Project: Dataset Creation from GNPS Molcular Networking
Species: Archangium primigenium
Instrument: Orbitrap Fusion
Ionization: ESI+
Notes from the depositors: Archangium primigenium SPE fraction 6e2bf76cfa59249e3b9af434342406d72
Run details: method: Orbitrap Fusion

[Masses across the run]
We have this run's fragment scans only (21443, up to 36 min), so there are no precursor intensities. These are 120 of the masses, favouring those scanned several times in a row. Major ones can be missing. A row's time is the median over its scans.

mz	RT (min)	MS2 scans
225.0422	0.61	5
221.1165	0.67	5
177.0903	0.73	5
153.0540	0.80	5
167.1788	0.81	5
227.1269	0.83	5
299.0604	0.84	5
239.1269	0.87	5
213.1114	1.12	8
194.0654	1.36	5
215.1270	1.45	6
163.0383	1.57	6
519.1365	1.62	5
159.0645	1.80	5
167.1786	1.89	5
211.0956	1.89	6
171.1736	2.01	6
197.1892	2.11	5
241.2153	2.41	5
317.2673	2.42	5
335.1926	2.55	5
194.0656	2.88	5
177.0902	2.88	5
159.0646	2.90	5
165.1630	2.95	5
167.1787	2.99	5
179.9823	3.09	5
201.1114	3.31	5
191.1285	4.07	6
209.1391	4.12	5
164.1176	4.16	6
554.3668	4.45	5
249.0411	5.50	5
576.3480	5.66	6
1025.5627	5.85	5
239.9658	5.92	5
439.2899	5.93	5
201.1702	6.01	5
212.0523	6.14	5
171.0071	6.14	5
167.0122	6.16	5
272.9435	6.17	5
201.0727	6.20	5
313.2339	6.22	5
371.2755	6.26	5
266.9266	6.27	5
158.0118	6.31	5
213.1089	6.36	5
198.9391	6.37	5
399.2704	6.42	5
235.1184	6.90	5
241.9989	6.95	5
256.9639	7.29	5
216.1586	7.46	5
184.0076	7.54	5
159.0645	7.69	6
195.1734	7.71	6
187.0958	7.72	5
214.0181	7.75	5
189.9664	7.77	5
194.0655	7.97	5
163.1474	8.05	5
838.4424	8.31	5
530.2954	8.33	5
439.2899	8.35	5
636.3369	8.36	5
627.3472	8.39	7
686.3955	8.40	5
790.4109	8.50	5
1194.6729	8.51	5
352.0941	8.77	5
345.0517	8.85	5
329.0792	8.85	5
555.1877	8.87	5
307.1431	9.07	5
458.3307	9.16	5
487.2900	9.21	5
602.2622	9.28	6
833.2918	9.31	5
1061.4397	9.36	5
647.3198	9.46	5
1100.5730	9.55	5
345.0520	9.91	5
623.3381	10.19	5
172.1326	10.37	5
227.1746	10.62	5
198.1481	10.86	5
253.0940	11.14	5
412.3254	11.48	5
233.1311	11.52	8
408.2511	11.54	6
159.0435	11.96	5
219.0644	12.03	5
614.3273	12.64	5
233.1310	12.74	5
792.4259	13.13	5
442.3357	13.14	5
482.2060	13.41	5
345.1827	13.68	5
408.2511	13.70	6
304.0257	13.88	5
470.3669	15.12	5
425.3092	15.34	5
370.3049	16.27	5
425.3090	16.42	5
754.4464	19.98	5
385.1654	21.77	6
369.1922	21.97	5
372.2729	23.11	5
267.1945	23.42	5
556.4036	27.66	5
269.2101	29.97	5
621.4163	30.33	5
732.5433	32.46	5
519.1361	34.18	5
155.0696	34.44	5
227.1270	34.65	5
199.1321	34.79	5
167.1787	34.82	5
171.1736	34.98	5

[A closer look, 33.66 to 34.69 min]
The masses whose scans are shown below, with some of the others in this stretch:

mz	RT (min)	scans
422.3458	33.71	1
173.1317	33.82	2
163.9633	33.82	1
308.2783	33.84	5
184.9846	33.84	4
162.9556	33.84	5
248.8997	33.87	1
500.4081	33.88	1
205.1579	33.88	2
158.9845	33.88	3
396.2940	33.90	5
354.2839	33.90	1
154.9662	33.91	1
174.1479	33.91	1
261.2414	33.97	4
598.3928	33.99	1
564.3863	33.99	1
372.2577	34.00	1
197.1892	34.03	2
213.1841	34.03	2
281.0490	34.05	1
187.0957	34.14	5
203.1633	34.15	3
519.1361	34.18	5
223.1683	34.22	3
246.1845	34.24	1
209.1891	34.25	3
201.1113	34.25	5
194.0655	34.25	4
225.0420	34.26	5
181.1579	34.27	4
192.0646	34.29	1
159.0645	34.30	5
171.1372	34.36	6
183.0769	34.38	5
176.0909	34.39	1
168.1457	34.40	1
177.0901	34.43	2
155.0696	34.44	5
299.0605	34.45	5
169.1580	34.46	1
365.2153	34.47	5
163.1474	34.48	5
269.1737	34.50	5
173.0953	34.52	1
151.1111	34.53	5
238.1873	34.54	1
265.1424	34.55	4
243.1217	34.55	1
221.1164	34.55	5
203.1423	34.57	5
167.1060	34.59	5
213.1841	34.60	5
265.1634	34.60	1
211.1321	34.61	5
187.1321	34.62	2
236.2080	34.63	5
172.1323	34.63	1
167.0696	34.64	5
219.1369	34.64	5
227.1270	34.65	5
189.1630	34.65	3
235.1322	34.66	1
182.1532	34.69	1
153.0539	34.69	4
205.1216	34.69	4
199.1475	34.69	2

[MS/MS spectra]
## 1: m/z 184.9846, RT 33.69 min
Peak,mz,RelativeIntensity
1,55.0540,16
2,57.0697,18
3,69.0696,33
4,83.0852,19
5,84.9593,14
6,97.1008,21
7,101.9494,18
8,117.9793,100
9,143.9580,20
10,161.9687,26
Reads as inorganic or metal-containing ion. This scan alone may not settle the call. (p = 0.78)

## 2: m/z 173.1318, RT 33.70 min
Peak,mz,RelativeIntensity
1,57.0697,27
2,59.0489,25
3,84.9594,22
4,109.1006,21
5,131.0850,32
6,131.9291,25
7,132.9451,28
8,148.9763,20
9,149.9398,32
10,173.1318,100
Tentative composition C13H17+. Another ion of the same compound would help confirm this.

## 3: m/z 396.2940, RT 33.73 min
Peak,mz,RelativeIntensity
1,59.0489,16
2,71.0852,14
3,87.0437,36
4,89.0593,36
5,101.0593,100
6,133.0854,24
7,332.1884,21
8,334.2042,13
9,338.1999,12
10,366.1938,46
C19H42NO7+; most likely C19H38O7 as [M+NH4]+. No structure assigned. (p = 0.79).
Peaks:
  59.0489 C3H7O+
  71.0852 C5H11+
  87.0437 C4H7O2+
  89.0593 C4H9O2+
  101.0593 C5H9O2+
  133.0854 C6H13O3+

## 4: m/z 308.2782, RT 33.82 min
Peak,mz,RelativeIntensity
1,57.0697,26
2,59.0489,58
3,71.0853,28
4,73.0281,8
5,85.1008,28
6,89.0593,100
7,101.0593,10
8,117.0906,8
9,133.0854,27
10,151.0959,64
Tentatively 2-[2-(2-decoxyethoxy)ethoxy]ethanol, CCCCCCCCCCOCCOCCOCCO or a related isomer (C16H34O4, [M+NH4]+). (p = 0.51). Likely class: Organooxygen compounds.
Peaks:
  57.0697 C4H9+
  59.0489 C3H7O+
  71.0853 C5H11+
  73.0281 C3H5O2+
  85.1008 C6H13+
  101.0593 C5H9O2+
  117.0906 C6H13O2+
  151.0959 C6H15O4+
Possible structures for C16H34O4 [M+NH4]+ (probability):
  2-[2-(2-decoxyethoxy)ethoxy]ethanol, CCCCCCCCCCOCCOCCOCCO 0.14
  other 0.86

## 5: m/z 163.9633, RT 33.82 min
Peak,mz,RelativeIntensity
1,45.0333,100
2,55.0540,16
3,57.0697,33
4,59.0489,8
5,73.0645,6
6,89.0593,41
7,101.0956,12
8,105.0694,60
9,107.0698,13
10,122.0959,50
Formula: undetermined. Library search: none.

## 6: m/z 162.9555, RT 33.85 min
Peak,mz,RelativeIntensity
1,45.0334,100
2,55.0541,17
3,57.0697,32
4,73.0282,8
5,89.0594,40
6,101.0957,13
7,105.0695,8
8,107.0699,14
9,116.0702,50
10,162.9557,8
Formula: undetermined. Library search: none.

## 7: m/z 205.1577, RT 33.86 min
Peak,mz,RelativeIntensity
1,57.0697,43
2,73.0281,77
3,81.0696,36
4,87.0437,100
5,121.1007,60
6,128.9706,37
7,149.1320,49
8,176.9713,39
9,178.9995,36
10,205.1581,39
Ion formula C14H21O+; adduct and structure open.

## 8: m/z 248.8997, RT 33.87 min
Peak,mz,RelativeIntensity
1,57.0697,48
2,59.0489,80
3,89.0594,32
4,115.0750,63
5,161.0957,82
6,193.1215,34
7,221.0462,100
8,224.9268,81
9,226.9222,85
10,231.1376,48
Formula: undetermined. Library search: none.

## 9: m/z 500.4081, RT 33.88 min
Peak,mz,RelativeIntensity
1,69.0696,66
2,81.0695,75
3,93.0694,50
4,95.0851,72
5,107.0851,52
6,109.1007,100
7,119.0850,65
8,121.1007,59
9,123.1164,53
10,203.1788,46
C32H54NO3+; most likely C32H50O3 as [M+NH4]+. No structure assigned. (p = 0.81).
Peaks:
  69.0696 C5H9+
  81.0695 C6H9+
  93.0694 C7H9+
  95.0851 C7H11+
  107.0851 C8H11+
  109.1007 C8H13+
  119.0850 C9H11+
  121.1007 C9H13+
  123.1164 C9H15+
  203.1788 C15H23+

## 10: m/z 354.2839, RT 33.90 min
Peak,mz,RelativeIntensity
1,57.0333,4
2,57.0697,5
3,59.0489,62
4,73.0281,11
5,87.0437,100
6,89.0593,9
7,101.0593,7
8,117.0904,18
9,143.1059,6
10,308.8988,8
C17H40NO6+; most likely C17H36O6 as [M+NH4]+. No structure assigned. (p = 0.82). Likely class: Organooxygen compounds.
Peaks:
  57.0333 C3H5O+
  57.0697 C4H9+
  59.0489 C3H7O+
  73.0281 C3H5O2+
  87.0437 C4H7O2+
  89.0593 C4H9O2+
  101.0593 C5H9O2+
  117.0904 C6H13O2+
  143.1059 C8H15O2+
Possible structures for C17H36O6 [M+NH4]+ (probability):
  CCOCC(C)OCC(C)OCC(C)OCC(C)OCC(C)O 0.10
  CCOC(C)COC(C)COC(C)COC(C)COC(C)CO 0.04
  other 0.86

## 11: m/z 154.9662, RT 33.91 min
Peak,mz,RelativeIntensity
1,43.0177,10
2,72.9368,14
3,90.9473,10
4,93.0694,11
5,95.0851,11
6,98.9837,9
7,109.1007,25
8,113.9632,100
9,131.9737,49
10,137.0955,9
Reads as iron adduct ion (FeC4H5NO2+). (p = 0.97)

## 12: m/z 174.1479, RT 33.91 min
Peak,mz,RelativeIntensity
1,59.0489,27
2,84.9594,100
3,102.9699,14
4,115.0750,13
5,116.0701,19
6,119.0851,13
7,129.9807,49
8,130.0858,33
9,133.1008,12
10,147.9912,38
Tentative composition C9H20NO2+. Much of the strong signal is not assigned to this ion.

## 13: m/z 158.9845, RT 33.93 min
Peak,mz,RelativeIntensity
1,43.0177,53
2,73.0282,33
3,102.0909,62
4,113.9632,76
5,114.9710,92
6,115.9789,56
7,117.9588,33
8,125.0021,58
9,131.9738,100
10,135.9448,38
Reads as iron adduct ion (FeC3H7N2O2+). (p = 0.97)

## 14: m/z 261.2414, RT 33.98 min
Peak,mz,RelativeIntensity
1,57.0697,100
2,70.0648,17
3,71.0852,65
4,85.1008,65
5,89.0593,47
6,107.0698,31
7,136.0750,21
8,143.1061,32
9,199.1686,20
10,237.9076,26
Fragments with one fitting formula: 107.0698 C4H11O3+, 89.0593 C4H9O2+, 85.1008 C6H13+, 71.0852 C5H11+, 57.0697 C4H9+. Commonly read as 89.0593 (polyethylene glycol unit), though other structures fit. Formula: undetermined. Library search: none.

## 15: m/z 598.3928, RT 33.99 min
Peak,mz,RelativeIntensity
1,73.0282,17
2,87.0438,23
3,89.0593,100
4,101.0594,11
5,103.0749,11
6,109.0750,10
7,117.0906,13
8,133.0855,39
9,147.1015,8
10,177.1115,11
Ranked ion formulas (unconfirmed): C32H56NO9+, score 0.74. Assuming C32H56NO9+: peaks explained: 147.1015 C7H15O3+, 117.0906 C6H13O2+, 103.0749 C5H11O2+, 101.0594 C5H9O2+, 87.0438 C4H7O2+, 73.0282 C3H5O2+. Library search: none.

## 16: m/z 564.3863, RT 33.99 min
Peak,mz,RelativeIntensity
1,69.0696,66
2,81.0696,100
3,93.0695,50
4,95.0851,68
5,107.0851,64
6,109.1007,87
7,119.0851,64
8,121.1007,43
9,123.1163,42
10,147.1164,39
Level 3: related to the [M+NH4]+ ion of alisol A 24-acetate, CC(=O)OC(C(O)CC(C)C1=C2CC(O)C3C4(C)CCC(=O)C(C)(C)C4CCC3(C)C2(C)CC1)C(C)(C)O, with +O -H2 (+13.9793 Da). (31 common, 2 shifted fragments) Formula C32H50O7, [M+NH4]+. The link is tentative.
Peaks:
  69.0696 C5H9+
  81.0696 C6H9+
  93.0695 C7H9+
  95.0851 C7H11+
  107.0851 C8H11+
  109.1007 C8H13+
  119.0851 C9H11+
  121.1007 C9H13+
  123.1163 C9H15+
  147.1164 C11H15+

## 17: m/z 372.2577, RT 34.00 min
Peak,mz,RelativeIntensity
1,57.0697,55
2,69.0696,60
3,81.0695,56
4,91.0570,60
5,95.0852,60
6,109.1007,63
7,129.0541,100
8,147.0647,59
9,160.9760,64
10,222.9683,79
Tentative composition C16H38NO8+. Another ion of the same compound would help confirm this. (p = 0.75).
Peaks:
  57.0697 C4H9+
  69.0696 C5H9+
  81.0695 C6H9+
  95.0852 C7H11+
  109.1007 C8H13+
  129.0541 C6H9O3+
  147.0647 C6H11O4+

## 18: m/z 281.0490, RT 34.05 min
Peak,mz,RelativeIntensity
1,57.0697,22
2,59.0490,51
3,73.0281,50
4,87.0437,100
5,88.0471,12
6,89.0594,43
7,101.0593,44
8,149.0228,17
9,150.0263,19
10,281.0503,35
Fragments with one fitting formula: 101.0593 C5H9O2+, 89.0594 C4H9O2+, 87.0437 C4H7O2+, 73.0281 C3H5O2+, 59.0490 C3H7O+, 57.0697 C4H9+. Commonly read as 89.0594 (polyethylene glycol unit), though other structures fit. Formula: undetermined. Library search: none.

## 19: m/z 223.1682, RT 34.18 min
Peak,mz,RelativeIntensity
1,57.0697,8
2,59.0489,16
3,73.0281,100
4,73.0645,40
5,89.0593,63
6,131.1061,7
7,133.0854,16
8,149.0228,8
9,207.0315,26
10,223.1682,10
C14H23O2+; most likely C14H22O2 as [M+H]+. No structure assigned. (p = 0.96).
Peaks:
  57.0697 C4H9+
  59.0489 C3H7O+
  73.0281 C3H5O2+
  73.0645 C4H9O+
  131.1061 C7H15O2+ (C7H8 lost)
  223.1682 C14H23O2+ precursor

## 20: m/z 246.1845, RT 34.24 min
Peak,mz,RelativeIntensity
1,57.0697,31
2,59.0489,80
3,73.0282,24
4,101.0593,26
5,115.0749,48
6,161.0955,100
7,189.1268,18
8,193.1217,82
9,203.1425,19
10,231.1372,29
Tentative composition C16H24NO+. (p = 0.55).
Peaks:
  57.0697 C4H9+
  59.0489 C3H7O+
  161.0955 C11H13O+ (C5H11N lost)
  189.1268 C13H17O+ (C3H7N lost)
  203.1425 C14H19O+ (C2H5N lost)

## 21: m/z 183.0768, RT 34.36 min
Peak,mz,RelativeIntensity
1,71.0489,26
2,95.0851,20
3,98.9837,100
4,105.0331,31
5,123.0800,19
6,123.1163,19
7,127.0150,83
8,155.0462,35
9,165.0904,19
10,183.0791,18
Tentative composition C6H16O4P+. (p = 0.88).
Peaks:
  71.0489 C4H7O+
  98.9837 H4O4P+ (C6H12 lost)
  127.0150 C2H8O4P+ (C4H8 lost)
  155.0462 C4H12O4P+ (C2H4 lost)
  183.0791 C6H16O4P+ precursor

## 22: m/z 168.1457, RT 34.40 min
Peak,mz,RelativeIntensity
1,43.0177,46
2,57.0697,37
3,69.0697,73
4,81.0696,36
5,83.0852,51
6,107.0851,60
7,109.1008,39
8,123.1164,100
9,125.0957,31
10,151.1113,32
Tentative composition C11H19O+. The selected precursor is its M+1 isotope peak. (p = 0.86)

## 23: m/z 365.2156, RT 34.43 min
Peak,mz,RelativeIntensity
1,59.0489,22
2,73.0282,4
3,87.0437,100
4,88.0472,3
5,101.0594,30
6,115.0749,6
Ranked ion formulas (unconfirmed): C17H33O8+, score 0.89. Top candidate: [M+H]+ of C17H32O8. Assuming C17H33O8+: fragments: 115.0749 C6H11O2+, 101.0594 C5H9O2+, 87.0437 C4H7O2+, 59.0489 C3H7O+. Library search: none.

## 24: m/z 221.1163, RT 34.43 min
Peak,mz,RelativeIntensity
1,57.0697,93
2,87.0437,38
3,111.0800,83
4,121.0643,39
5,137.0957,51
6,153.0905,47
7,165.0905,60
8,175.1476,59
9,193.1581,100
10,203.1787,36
C13H17O3+; most likely C13H16O3 as [M+H]+. No structure assigned. (p = 0.85).
Peaks:
  57.0697 C4H9+
  87.0437 C4H7O2+
  111.0800 C7H11O+
  121.0643 C8H9O+
  137.0957 C9H13O+ (C4H4O2 lost)
  153.0905 C9H13O2+ (C4H4O lost)
  165.0905 C10H13O2+ (C3H4O lost)

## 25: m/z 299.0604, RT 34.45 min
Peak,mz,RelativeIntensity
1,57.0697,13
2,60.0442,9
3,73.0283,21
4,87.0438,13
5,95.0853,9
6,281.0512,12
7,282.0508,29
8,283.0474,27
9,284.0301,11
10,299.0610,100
Fragments with one fitting formula: 95.0853 C7H11+, 87.0438 C4H7O2+, 73.0283 C3H5O2+, 60.0442 C2H6NO+, 57.0697 C4H9+. Formula: undetermined. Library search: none.

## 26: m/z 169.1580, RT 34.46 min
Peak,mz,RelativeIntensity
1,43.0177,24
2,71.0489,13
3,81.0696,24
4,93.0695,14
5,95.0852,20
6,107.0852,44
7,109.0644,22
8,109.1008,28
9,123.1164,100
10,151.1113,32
C11H21O+; most likely C11H20O as [M+H]+. No structure assigned. (p = 0.88).
Peaks:
  43.0177 C2H3O+
  71.0489 C4H7O+ (C7H14 lost)
  81.0696 C6H9+ (C5H12O lost)
  95.0852 C7H11+ (C4H10O lost)
  107.0852 C8H11+
  109.1008 C8H13+ (C3H8O lost)
  123.1164 C9H15+ (C2H6O lost)

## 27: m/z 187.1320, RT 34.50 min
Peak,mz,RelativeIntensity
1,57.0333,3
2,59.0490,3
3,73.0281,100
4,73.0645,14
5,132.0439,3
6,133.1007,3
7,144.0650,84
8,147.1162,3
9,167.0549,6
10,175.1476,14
Tentative composition C10H19O3+. (p = 0.72).
Peaks:
  73.0281 C3H5O2+
  73.0645 C4H9O+

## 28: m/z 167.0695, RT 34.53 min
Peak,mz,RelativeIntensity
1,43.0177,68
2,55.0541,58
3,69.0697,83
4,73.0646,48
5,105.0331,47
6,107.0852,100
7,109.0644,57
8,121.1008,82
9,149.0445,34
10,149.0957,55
C9H11O3+; most likely C9H10O3 as [M+H]+. No structure assigned. (p = 0.98).
Peaks:
  43.0177 C2H3O+
  55.0541 C4H7+
  69.0697 C5H9+ (C4H2O3 lost)
  105.0331 C7H5O+ (C2H6O2 lost)
  109.0644 C7H9O+ (C2H2O2 lost)

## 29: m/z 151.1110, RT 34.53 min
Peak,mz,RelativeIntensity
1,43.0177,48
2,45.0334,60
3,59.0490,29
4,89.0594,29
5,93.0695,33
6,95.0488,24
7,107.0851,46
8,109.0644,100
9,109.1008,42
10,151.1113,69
Ion formula C10H15O+; adduct and structure open. (p = 1.00).
Peaks:
  43.0177 C2H3O+
  45.0334 C2H5O+
  59.0490 C3H7O+ (C7H8 lost)
  93.0695 C7H9+ (C3H6O lost)
  95.0488 C6H7O+ (C4H8 lost)
  107.0851 C8H11+ (C2H4O lost)
  109.0644 C7H9O+ (C3H6 lost)
  109.1008 C8H13+ (C2H2O lost)
  151.1113 C10H15O+ precursor

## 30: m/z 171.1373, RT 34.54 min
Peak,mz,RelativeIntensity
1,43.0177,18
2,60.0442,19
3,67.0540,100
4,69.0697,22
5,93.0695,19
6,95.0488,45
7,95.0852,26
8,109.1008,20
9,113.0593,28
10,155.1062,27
C10H19O2+; most likely C10H18O2 as [M+H]+. No structure assigned. (p = 0.96).
Peaks:
  43.0177 C2H3O+
  67.0540 C5H7+
  69.0697 C5H9+
  93.0695 C7H9+
  95.0852 C7H11+ (C3H8O2 lost)
  109.1008 C8H13+ (C2H6O2 lost)
  113.0593 C6H9O2+ (C4H10 lost)
  155.1062 C9H15O2+ (CH4 lost)

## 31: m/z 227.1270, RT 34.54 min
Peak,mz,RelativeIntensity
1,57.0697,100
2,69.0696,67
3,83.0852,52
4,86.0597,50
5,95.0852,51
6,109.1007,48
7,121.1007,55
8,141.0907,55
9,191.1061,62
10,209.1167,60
C12H19O4+; most likely C12H18O4 as [M+H]+. No structure assigned. (p = 0.94).
Peaks:
  57.0697 C4H9+
  69.0696 C5H9+
  83.0852 C6H11+
  95.0852 C7H11+
  109.1007 C8H13+
  121.1007 C9H13+
  141.0907 C8H13O2+ (C4H6O2 lost)
  191.1061 C12H15O2+ (2 H2O lost)
  209.1167 C12H17O3+ (H2O lost)

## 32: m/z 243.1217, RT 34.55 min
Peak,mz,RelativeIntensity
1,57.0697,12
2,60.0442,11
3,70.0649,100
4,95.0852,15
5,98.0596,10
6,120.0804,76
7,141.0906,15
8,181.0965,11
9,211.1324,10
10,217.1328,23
Fragments with one fitting formula: 141.0906 C8H13O2+, 120.0804 C8H10N+, 98.0596 C5H8NO+, 95.0852 C7H11+, 70.0649 C4H8N+, 60.0442 C2H6NO+, 57.0697 C4H9+. Commonly read as 120.0804 (phenylalanine immonium), 70.0649 (proline immonium), though other structures fit. Formula: undetermined. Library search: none.

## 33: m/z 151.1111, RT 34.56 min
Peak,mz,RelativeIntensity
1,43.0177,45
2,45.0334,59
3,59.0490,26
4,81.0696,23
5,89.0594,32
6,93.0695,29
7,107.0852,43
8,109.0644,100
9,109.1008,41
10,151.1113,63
Ion formula C10H15O+; adduct and structure open. (p = 1.00).
Peaks:
  43.0177 C2H3O+
  45.0334 C2H5O+
  59.0490 C3H7O+ (C7H8 lost)
  81.0696 C6H9+ (C4H6O lost)
  93.0695 C7H9+ (C3H6O lost)
  107.0852 C8H11+ (C2H4O lost)
  109.0644 C7H9O+ (C3H6 lost)
  109.1008 C8H13+ (C2H2O lost)
  151.1113 C10H15O+ precursor

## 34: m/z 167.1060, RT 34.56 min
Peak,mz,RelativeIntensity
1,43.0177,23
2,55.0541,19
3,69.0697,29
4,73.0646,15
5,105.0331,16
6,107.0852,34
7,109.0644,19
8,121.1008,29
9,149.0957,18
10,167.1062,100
Ion formula C10H15O2+; adduct and structure open. (p = 1.00).
Peaks:
  43.0177 C2H3O+
  55.0541 C4H7+
  69.0697 C5H9+ (C5H6O2 lost)
  73.0646 C4H9O+ (C6H6O lost)
  105.0331 C7H5O+
  107.0852 C8H11+ (C2H4O2 lost)
  109.0644 C7H9O+ (C3H6O lost)
  121.1008 C9H13+ (CH2O2 lost)
  149.0957 C10H13O+ (H2O lost)
  167.1062 C10H15O2+ precursor

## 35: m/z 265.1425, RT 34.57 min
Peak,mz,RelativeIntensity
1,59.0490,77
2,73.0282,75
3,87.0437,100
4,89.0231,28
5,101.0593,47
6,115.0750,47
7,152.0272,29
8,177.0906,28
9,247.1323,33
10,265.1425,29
Ion formula C15H21O4+; adduct and structure open. (p = 1.00).
Peaks:
  59.0490 C3H7O+
  73.0282 C3H5O2+
  87.0437 C4H7O2+
  89.0231 C3H5O3+
  101.0593 C5H9O2+
  115.0750 C6H11O2+
  177.0906 C11H13O2+ (C4H8O2 lost)
  247.1323 C15H19O3+ (H2O lost)
  265.1425 C15H21O4+ precursor

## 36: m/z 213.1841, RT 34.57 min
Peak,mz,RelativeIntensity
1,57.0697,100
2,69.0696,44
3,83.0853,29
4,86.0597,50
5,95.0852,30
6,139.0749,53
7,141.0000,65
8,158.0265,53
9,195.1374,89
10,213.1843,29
C13H25O2+; most likely C13H24O2 as [M+H]+. No structure assigned. (p = 0.99).
Peaks:
  57.0697 C4H9+
  69.0696 C5H9+
  83.0853 C6H11+
  95.0852 C7H11+
  213.1843 C13H25O2+ precursor

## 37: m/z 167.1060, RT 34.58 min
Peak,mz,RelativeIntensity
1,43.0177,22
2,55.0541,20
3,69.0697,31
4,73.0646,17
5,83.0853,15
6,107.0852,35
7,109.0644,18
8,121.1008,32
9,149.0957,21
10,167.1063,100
Ion formula C10H15O2+; adduct and structure open. (p = 1.00).
Peaks:
  43.0177 C2H3O+
  55.0541 C4H7+
  69.0697 C5H9+ (C5H6O2 lost)
  73.0646 C4H9O+ (C6H6O lost)
  83.0853 C6H11+ (C4H4O2 lost)
  107.0852 C8H11+ (C2H4O2 lost)
  109.0644 C7H9O+ (C3H6O lost)
  121.1008 C9H13+ (CH2O2 lost)
  149.0957 C10H13O+ (H2O lost)
  167.1063 C10H15O2+ precursor

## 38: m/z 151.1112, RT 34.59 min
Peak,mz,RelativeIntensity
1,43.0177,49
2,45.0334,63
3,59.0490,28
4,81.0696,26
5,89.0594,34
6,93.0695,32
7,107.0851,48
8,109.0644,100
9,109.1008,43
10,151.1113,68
Ion formula C10H15O+; adduct and structure open. (p = 1.00).
Peaks:
  43.0177 C2H3O+
  45.0334 C2H5O+
  59.0490 C3H7O+ (C7H8 lost)
  81.0696 C6H9+ (C4H6O lost)
  93.0695 C7H9+ (C3H6O lost)
  107.0851 C8H11+ (C2H4O lost)
  109.0644 C7H9O+ (C3H6 lost)
  109.1008 C8H13+ (C2H2O lost)
  151.1113 C10H15O+ precursor

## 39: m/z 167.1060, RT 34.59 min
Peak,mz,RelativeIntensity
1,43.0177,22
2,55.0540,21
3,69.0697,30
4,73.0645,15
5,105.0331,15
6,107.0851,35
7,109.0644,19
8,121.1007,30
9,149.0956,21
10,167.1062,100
Ion formula C10H15O2+; adduct and structure open. (p = 1.00).
Peaks:
  43.0177 C2H3O+
  55.0540 C4H7+
  69.0697 C5H9+ (C5H6O2 lost)
  73.0645 C4H9O+ (C6H6O lost)
  105.0331 C7H5O+
  107.0851 C8H11+ (C2H4O2 lost)
  109.0644 C7H9O+ (C3H6O lost)
  121.1007 C9H13+ (CH2O2 lost)
  149.0956 C10H13O+ (H2O lost)
  167.1062 C10H15O2+ precursor

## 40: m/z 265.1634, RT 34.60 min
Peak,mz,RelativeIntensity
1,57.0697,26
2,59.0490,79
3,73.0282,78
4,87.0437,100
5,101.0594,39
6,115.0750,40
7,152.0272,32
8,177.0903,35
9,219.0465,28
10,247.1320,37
Ion formula C12H25O6+; adduct and structure open. (p = 1.00).
Peaks:
  57.0697 C4H9+
  59.0490 C3H7O+
  73.0282 C3H5O2+
  87.0437 C4H7O2+
  101.0594 C5H9O2+
  115.0750 C6H11O2+
  177.0903 C11H13O2+

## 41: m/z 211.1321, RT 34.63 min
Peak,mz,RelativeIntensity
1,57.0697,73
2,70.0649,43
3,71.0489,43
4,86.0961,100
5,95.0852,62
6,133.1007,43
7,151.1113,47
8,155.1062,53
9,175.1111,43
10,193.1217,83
Precursor loses H2O to 193.1217, 2 H2O to 175.1111, C2H4O2 to 151.1113. Fragments with one fitting formula: 155.1062 C9H15O2+, 151.1113 C10H15O+, 133.1007 C10H13+, 95.0852 C7H11+, 86.0961 C5H12N+, 71.0489 C4H7O+, 57.0697 C4H9+. Commonly read as 86.0961 (leucine or isoleucine immonium), though other structures fit. Formula: undetermined. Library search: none.

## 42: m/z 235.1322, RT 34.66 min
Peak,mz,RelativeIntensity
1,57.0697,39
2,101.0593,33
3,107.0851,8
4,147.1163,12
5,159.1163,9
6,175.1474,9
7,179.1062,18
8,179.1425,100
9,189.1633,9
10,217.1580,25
Ion formula C14H19O3+; adduct and structure open. (p = 0.99).
Peaks:
  57.0697 C4H9+
  101.0593 C5H9O2+
  107.0851 C8H11+
  147.1163 C11H15+ (C3H4O3 lost)
  159.1163 C12H15+ (C2H4O3 lost)
  179.1062 C11H15O2+ (C3H4O lost)
  179.1425 C12H19O+ (C2O2 lost)

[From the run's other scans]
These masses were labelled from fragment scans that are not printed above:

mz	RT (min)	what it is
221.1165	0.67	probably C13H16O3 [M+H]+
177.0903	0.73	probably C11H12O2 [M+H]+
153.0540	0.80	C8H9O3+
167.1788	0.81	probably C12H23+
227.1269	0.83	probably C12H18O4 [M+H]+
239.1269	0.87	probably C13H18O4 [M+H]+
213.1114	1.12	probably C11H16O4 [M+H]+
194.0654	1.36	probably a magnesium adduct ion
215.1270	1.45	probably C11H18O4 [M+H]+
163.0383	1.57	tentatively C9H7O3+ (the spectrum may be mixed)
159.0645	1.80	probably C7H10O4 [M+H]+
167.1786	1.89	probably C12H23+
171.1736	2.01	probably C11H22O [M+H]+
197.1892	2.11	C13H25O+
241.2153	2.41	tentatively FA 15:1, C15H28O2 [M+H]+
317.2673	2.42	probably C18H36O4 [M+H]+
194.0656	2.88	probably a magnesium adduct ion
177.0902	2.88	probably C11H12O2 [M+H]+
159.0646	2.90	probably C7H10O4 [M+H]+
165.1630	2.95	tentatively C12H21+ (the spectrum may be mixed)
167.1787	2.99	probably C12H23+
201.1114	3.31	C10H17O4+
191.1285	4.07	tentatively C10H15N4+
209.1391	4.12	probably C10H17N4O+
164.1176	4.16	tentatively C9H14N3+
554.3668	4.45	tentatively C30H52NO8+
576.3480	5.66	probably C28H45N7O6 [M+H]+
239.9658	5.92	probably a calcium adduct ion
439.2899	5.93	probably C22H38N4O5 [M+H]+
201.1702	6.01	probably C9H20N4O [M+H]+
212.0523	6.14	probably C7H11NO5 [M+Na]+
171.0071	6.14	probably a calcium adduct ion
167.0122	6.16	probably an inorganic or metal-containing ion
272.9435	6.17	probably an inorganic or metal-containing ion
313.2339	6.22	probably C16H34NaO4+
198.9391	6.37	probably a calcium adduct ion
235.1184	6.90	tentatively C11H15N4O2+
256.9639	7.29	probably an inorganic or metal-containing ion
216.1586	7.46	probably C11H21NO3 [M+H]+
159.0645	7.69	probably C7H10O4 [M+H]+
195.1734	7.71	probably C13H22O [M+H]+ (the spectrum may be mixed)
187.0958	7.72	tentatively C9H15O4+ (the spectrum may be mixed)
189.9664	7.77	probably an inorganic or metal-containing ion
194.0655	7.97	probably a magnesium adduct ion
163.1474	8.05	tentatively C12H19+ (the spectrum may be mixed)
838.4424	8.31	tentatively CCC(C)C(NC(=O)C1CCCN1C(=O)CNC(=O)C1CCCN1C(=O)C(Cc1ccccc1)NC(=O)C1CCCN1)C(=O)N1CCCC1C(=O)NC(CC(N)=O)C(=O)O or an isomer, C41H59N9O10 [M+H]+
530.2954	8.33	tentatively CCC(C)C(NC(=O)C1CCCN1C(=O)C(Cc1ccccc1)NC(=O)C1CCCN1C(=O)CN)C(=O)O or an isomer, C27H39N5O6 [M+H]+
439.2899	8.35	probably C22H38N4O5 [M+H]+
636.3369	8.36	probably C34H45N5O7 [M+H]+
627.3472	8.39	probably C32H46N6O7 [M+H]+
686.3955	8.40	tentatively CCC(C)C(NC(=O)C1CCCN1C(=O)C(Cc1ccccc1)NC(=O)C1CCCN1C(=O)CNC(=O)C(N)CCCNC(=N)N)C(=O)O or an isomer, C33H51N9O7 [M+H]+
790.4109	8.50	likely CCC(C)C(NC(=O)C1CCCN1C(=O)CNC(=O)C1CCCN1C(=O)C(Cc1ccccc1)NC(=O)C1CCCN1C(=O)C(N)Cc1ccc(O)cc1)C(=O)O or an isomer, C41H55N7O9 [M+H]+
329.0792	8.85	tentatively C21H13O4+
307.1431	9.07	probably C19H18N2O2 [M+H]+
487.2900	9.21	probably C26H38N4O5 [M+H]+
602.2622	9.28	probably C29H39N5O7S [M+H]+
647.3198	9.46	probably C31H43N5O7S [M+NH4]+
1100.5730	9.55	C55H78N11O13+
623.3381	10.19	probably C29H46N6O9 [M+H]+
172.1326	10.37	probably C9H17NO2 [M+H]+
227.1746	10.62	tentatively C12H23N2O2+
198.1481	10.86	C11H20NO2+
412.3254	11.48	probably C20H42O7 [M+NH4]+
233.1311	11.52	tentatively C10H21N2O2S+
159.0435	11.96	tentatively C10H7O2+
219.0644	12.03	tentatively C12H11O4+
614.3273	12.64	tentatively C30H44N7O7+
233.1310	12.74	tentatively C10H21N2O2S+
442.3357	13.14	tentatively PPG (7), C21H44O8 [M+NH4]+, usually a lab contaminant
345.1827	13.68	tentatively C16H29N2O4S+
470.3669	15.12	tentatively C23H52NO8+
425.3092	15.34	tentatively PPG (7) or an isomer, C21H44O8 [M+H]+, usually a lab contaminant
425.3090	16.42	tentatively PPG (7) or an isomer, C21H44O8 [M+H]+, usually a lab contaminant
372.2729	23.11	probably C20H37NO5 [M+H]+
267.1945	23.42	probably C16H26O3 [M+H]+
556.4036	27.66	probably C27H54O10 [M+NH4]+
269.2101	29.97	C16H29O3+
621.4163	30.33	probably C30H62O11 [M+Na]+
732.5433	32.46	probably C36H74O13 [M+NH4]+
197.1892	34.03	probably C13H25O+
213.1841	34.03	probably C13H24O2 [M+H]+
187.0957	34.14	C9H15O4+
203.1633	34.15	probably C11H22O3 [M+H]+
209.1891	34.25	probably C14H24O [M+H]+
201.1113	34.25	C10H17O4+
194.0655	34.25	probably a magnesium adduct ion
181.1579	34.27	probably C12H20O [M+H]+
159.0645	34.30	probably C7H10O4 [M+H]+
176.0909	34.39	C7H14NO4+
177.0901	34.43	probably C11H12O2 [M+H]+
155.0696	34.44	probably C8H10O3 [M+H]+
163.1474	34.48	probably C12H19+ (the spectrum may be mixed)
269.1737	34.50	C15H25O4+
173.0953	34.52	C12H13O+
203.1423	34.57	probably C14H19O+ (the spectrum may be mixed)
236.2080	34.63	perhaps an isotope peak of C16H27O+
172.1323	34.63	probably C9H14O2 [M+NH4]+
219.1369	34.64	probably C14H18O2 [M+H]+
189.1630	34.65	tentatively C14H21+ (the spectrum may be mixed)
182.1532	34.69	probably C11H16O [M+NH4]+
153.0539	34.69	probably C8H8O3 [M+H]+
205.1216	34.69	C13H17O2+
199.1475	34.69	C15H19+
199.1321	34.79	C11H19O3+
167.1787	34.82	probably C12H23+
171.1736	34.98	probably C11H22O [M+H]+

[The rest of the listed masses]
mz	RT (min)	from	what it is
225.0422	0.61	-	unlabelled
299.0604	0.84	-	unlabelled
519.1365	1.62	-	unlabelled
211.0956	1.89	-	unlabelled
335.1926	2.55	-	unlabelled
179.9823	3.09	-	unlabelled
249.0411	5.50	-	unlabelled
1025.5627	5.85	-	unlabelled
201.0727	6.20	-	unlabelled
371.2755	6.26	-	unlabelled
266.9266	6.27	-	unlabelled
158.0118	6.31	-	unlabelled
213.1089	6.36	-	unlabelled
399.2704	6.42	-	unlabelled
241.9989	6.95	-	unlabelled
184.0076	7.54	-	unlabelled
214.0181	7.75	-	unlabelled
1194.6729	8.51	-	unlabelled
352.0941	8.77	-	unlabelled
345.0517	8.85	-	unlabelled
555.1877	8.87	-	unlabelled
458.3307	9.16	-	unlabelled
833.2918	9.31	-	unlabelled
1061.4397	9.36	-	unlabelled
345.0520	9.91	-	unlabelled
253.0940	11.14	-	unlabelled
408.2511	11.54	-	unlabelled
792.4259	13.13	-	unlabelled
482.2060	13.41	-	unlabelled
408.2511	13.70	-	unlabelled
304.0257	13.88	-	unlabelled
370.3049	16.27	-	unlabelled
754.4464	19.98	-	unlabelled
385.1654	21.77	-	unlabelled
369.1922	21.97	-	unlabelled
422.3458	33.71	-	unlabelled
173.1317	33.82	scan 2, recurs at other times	tentatively C13H17+ (perhaps background, or a peak's tail)
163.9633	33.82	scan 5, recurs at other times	unlabelled (perhaps background, or a peak's tail)
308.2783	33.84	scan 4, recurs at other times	tentatively 2-[2-(2-decoxyethoxy)ethoxy]ethanol or an isomer, C16H34O4 [M+NH4]+, usually a lab contaminant (perhaps background, or a peak's tail)
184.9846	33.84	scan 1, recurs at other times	probably an inorganic or metal-containing ion (perhaps background, or a peak's tail)
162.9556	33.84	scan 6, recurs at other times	unlabelled (perhaps background, or a peak's tail)
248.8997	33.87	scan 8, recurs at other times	unlabelled (perhaps background, or a peak's tail)
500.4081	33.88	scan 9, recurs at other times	probably C32H50O3 [M+NH4]+ (perhaps background, or a peak's tail)
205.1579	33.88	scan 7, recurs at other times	probably C14H21O+ (perhaps background, or a peak's tail)
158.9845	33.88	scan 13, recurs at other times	probably an iron adduct ion (perhaps background, or a peak's tail)
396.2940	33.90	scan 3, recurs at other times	probably C19H38O7 [M+NH4]+ (perhaps background, or a peak's tail)
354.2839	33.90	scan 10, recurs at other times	probably C17H36O6 [M+NH4]+ (perhaps background, or a peak's tail)
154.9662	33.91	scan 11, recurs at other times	probably an iron adduct ion (perhaps background, or a peak's tail)
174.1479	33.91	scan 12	tentatively C9H20NO2+ (the spectrum may be mixed)
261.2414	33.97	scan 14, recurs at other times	unlabelled (perhaps background, or a peak's tail)
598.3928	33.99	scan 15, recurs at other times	unlabelled (perhaps background, or a peak's tail)
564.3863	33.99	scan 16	probably C32H50O7 [M+NH4]+
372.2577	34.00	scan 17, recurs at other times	tentatively C16H38NO8+ (perhaps background, or a peak's tail)
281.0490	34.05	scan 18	unlabelled
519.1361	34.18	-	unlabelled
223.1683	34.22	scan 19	probably C14H22O2 [M+H]+
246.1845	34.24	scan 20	tentatively C16H24NO+
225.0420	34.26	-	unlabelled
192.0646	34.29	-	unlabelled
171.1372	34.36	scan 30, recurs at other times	probably C10H18O2 [M+H]+ (perhaps background, or a peak's tail)
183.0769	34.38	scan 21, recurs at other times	tentatively C6H16O4P+ (perhaps background, or a peak's tail)
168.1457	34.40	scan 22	perhaps an isotope peak of C11H19O+
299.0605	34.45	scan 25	unlabelled
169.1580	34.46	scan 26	probably C11H20O [M+H]+
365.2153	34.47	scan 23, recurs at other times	unlabelled (perhaps background, or a peak's tail)
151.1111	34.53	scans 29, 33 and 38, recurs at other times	C10H15O+ (perhaps background, or a peak's tail)
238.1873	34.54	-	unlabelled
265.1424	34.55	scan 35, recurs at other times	C15H21O4+ (perhaps background, or a peak's tail)
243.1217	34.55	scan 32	unlabelled
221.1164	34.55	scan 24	probably C13H16O3 [M+H]+
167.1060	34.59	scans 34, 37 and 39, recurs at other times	C10H15O2+ (perhaps background, or a peak's tail)
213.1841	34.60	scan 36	probably C13H24O2 [M+H]+
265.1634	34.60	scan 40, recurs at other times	C12H25O6+ (perhaps background, or a peak's tail)
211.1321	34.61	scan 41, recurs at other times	unlabelled (perhaps background, or a peak's tail)
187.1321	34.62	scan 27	tentatively C10H19O3+
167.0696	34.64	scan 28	probably C9H10O3 [M+H]+
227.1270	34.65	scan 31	probably C12H18O4 [M+H]+
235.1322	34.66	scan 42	C14H19O3+